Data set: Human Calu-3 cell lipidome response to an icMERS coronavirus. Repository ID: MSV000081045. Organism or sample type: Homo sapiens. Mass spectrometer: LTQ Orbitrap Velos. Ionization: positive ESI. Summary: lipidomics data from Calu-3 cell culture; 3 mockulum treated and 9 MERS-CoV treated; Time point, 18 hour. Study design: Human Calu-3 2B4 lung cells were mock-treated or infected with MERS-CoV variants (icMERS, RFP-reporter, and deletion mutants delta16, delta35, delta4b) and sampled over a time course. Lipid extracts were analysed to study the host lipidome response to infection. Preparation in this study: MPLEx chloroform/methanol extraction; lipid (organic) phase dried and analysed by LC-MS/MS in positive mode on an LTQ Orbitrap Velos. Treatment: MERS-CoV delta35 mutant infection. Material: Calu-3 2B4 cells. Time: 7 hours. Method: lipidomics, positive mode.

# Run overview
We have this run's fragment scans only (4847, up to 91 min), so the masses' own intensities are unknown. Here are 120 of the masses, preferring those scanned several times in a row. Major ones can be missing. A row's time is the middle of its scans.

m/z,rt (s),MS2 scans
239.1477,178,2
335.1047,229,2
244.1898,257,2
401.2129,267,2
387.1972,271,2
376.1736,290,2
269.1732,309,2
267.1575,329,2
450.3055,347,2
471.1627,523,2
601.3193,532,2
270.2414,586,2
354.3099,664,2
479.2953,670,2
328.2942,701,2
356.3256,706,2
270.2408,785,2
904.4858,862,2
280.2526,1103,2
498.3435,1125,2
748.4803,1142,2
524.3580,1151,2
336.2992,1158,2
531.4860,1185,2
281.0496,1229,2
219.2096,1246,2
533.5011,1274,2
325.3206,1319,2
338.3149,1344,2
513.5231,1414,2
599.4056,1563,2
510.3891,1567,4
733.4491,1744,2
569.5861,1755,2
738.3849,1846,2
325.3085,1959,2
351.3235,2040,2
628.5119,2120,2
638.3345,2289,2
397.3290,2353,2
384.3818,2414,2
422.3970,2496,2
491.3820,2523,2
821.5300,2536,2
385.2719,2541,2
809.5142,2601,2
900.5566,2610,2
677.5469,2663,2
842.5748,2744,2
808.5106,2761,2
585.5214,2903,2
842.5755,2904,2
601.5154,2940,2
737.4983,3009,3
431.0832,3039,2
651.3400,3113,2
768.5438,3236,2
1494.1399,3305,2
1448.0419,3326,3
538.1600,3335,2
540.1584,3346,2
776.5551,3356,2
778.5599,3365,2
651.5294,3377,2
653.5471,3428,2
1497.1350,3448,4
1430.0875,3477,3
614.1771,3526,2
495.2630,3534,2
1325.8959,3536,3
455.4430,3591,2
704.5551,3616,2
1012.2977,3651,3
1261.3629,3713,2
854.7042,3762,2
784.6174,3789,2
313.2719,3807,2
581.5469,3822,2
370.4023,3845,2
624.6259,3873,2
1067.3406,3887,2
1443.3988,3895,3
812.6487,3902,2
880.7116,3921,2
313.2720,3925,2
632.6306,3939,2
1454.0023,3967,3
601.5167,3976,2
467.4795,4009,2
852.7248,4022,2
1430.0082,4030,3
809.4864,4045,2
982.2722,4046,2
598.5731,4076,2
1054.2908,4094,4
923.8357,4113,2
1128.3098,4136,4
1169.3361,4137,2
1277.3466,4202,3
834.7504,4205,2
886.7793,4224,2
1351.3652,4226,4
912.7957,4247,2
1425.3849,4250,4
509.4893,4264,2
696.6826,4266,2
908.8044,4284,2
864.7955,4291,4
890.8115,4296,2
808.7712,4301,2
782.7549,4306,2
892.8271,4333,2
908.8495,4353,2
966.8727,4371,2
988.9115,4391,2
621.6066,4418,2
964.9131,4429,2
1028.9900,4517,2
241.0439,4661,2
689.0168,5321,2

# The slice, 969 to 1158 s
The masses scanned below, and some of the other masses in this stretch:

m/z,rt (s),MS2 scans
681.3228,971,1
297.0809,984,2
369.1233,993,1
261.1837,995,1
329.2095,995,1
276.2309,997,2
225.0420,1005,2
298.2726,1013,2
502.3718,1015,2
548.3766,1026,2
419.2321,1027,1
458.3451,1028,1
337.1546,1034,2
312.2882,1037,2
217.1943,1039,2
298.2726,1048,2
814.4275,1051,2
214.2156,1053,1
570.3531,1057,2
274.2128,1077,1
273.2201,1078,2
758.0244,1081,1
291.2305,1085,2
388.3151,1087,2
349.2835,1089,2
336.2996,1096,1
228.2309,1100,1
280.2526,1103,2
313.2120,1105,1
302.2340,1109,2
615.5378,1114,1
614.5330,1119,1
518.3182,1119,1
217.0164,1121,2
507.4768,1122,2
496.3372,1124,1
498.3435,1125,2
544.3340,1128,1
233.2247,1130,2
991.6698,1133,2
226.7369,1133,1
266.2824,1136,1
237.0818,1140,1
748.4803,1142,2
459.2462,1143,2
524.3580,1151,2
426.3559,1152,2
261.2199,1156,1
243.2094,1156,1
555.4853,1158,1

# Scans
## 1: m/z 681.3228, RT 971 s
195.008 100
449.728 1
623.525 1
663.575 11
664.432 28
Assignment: Tentative formulas, best first: C38H49O11+, score 0.16. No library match.

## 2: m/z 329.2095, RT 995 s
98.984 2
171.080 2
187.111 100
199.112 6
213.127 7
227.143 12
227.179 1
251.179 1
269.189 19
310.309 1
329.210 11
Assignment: The ion is C21H29O3+.
Peak assignments:
187.111 C13H15O+
199.112 C14H15O+
213.127 C15H17O+
227.143 C16H19O+
269.189 C19H25O+ (loss of C2H4O2)
329.210 precursor

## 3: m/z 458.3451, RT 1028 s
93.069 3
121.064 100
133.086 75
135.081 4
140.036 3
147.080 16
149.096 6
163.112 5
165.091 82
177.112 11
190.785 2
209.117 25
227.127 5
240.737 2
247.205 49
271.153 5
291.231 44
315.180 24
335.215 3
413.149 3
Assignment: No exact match. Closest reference: MG 18:3 ([M+NH4]+ 370.2952), shifted by +88.0524 (+C4H8O2). 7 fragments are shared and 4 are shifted. Formula C25H44O6, [M+NH4]+. The link is tentative.
Peak assignments:
93.069 C7H9+
121.064 C8H9O+
147.080 C10H11O+
165.091 C10H13O2+
209.117 C12H17O3+
227.127 C12H19O4+
247.205 C17H27O+
271.153 C14H23O5+
315.180 C16H27O6+

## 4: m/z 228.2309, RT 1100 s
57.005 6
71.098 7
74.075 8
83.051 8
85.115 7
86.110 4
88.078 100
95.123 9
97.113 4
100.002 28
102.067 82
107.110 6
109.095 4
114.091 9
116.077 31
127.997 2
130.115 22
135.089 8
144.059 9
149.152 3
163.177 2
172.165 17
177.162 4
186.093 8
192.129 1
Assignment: Tentative composition C14H30NO+. Much of the strong signal is not assigned to this ion.

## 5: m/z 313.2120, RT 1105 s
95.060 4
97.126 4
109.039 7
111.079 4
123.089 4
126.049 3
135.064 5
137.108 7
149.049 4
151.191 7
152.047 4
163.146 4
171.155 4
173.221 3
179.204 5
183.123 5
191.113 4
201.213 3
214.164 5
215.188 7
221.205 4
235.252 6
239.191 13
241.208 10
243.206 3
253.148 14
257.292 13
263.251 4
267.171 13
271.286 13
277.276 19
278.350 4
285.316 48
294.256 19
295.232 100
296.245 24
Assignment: Precursor loses C2H6O to 267.171. Small ions: 109.039 C5H5N2O+. Formula: undetermined. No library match.

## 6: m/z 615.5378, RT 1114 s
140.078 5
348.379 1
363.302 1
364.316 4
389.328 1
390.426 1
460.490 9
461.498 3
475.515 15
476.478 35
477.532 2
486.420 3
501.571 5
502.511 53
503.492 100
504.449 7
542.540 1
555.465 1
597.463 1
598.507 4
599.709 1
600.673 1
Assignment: Reads as inorganic or metal-containing ion. A better scan would help confirm this.

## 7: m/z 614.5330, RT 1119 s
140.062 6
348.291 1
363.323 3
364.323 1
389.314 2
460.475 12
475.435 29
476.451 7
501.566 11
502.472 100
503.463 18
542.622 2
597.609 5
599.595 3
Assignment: Reads as inorganic or metal-containing ion. A better scan would help confirm this.

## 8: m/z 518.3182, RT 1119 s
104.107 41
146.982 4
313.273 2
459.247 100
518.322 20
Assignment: Likely the lipid LPC 16:0 (C24H50NO7P, [M+Na]+).
Peak assignments:
104.107 C5H14NO+
146.982 C2H5NaO4P+
459.247 C21H41NaO7P+ (loss of C3H9N)
518.322 precursor

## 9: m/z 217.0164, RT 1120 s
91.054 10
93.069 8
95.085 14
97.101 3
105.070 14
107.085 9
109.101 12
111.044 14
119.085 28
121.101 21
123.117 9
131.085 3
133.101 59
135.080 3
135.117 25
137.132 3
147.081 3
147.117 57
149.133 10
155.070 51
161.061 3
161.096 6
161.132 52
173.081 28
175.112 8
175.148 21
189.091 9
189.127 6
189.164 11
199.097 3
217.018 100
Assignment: Small ions: 111.044 C6H7O2+, 93.069 C7H9+, 91.054 C7H7+. Possible markers: 91.054 (benzyl or tropylium). Formula: undetermined. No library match.

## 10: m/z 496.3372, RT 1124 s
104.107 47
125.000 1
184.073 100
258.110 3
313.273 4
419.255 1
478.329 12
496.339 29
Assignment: Elutes with scan 8, and together they fit one molecule, C24H50NO7P, as [M+Na]+ there and [M+H]+ here. Fragments are those of a lysophosphatidylcholine. Mass fits LPC 16:0, C24H50NO7P, as [M+H]+. The spectrum gives chain length, not branching or attachment site.
Peak assignments:
104.107 C5H14NO+
184.073 C5H15NO4P+
478.329 C24H49NO6P+ (loss of H2O)
496.339 precursor

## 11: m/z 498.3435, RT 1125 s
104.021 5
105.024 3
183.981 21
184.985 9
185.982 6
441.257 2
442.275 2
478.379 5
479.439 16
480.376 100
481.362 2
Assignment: The ion is C24H51NO7P+. The selected precursor is its M+2 isotope peak.

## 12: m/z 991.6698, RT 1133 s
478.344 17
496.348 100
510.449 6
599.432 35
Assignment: The ion is C48H101N2O14P2+. A better scan would help confirm this.
Peak assignments:
478.344 C28H49NO3P+
510.449 C31H60NO4+
599.432 C29H65N2O6P2+

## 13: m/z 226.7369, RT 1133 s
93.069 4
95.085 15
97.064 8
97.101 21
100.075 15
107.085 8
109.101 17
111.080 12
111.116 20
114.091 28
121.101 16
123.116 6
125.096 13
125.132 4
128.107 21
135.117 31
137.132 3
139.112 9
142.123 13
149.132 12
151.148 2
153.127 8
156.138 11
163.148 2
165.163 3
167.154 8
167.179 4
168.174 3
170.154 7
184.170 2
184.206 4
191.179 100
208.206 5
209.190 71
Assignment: Formula: undetermined. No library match.

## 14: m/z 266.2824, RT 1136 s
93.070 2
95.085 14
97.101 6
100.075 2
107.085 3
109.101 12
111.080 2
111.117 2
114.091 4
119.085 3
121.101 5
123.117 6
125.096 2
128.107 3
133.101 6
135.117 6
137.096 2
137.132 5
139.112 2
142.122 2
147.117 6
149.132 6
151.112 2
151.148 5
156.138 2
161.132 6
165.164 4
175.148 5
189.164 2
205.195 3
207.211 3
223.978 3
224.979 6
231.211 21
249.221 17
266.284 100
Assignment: Tentative composition C18H36N+. A better scan would help confirm this.

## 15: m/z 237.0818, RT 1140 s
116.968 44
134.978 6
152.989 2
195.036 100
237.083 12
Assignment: Reads as inorganic or metal-containing ion.

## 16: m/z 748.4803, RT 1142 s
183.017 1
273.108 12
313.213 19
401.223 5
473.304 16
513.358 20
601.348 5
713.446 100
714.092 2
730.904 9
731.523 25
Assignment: Likely formula C38H66O13 ([M+NH4]+, ion C38H70NO13+). A better scan would help confirm this.
Peak assignments:
713.446 C38H65O12+ (loss of H2O + NH3)

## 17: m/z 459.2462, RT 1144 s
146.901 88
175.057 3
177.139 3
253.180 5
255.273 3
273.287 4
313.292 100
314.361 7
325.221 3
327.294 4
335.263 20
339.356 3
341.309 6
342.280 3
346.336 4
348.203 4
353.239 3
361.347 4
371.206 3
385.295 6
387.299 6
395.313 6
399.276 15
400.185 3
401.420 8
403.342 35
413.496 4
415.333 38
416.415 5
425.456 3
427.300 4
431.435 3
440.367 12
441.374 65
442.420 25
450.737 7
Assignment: Tentative composition C21H41NaO7P+. A better scan would help confirm this.

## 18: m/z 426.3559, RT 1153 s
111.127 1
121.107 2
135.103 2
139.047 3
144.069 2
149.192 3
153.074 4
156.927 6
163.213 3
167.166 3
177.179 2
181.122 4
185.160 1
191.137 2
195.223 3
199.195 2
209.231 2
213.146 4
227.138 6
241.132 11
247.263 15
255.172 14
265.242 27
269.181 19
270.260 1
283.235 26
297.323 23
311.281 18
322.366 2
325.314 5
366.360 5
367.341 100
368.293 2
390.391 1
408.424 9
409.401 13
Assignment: The ion is C25H48NO4+. A better scan would help confirm this.

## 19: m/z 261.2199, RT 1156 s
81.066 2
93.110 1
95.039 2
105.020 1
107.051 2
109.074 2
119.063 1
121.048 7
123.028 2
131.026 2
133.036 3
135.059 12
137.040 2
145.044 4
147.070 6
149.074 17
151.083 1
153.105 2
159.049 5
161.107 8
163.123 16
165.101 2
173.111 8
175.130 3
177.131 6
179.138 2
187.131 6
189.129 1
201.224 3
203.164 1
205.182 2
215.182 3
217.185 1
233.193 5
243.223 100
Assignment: Tentative composition C18H29O+. A better scan would help confirm this. Much of the strong signal is not assigned to this ion.

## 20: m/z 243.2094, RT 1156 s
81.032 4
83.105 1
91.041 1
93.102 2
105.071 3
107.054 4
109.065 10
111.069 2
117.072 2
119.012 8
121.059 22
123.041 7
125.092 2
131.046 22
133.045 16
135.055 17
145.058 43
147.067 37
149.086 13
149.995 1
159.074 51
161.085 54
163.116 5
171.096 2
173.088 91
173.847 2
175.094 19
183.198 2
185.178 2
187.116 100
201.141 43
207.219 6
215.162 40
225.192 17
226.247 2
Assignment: The ion is C18H27+. A better scan would help confirm this. Much of the strong signal is not assigned to this ion.

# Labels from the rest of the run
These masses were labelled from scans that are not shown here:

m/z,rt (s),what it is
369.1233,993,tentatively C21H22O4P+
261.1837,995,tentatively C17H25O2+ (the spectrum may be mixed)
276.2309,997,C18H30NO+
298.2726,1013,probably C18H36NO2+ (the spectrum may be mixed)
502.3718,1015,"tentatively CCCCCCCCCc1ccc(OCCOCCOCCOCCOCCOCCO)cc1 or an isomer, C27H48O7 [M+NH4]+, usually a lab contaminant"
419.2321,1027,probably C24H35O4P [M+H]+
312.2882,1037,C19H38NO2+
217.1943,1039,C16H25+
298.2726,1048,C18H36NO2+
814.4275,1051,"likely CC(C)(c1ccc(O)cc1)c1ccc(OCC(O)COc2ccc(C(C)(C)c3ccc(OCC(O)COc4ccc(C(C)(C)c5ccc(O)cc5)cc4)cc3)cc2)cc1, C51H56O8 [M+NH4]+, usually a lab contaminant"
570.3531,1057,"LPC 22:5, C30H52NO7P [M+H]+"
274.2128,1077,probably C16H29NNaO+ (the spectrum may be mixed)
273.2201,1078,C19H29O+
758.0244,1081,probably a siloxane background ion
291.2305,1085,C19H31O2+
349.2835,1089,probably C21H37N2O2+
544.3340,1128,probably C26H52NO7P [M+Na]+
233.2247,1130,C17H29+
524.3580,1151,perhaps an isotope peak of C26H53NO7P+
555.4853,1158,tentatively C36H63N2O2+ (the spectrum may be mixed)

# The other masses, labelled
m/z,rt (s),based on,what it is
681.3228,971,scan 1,unknown
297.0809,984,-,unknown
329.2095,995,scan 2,C21H29O3+
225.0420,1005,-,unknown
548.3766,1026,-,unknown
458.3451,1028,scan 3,probably C25H44O6 [M+NH4]+
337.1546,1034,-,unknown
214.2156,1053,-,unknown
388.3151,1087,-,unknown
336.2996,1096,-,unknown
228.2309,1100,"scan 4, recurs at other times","tentatively C14H30NO+ (the spectrum may be mixed) (perhaps background, or a peak's tail)"
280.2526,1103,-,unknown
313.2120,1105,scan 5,unknown
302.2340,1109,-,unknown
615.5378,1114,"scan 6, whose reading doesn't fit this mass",unknown
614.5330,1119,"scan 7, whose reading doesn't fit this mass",unknown
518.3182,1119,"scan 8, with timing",probably [M+Na]+ of the molecule that gives 496.3372 (LPC 16:0)
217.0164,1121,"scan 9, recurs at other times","unknown (perhaps background, or a peak's tail)"
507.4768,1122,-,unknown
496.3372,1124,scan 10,"LPC 16:0, C24H50NO7P [M+H]+"
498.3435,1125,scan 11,perhaps an isotope peak of C24H51NO7P+
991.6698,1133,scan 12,probably C48H101N2O14P2+
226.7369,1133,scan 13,unknown
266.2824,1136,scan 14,tentatively C18H36N+
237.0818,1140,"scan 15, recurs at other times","probably an inorganic or metal-containing ion (perhaps background, or a peak's tail)"
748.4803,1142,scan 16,probably C38H66O13 [M+NH4]+
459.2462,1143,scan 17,tentatively C21H41NaO7P+
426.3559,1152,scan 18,probably C25H48NO4+
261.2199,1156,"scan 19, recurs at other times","tentatively C18H29O+ (the spectrum may be mixed) (perhaps background, or a peak's tail)"
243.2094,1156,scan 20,probably C18H27+ (the spectrum may be mixed)

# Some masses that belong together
- At 1124 s, 2 masses probably come from one molecule, LPC 16:0 (C24H50NO7P): 496.3372 [M+H]+ and 518.3182 [M+Na]+.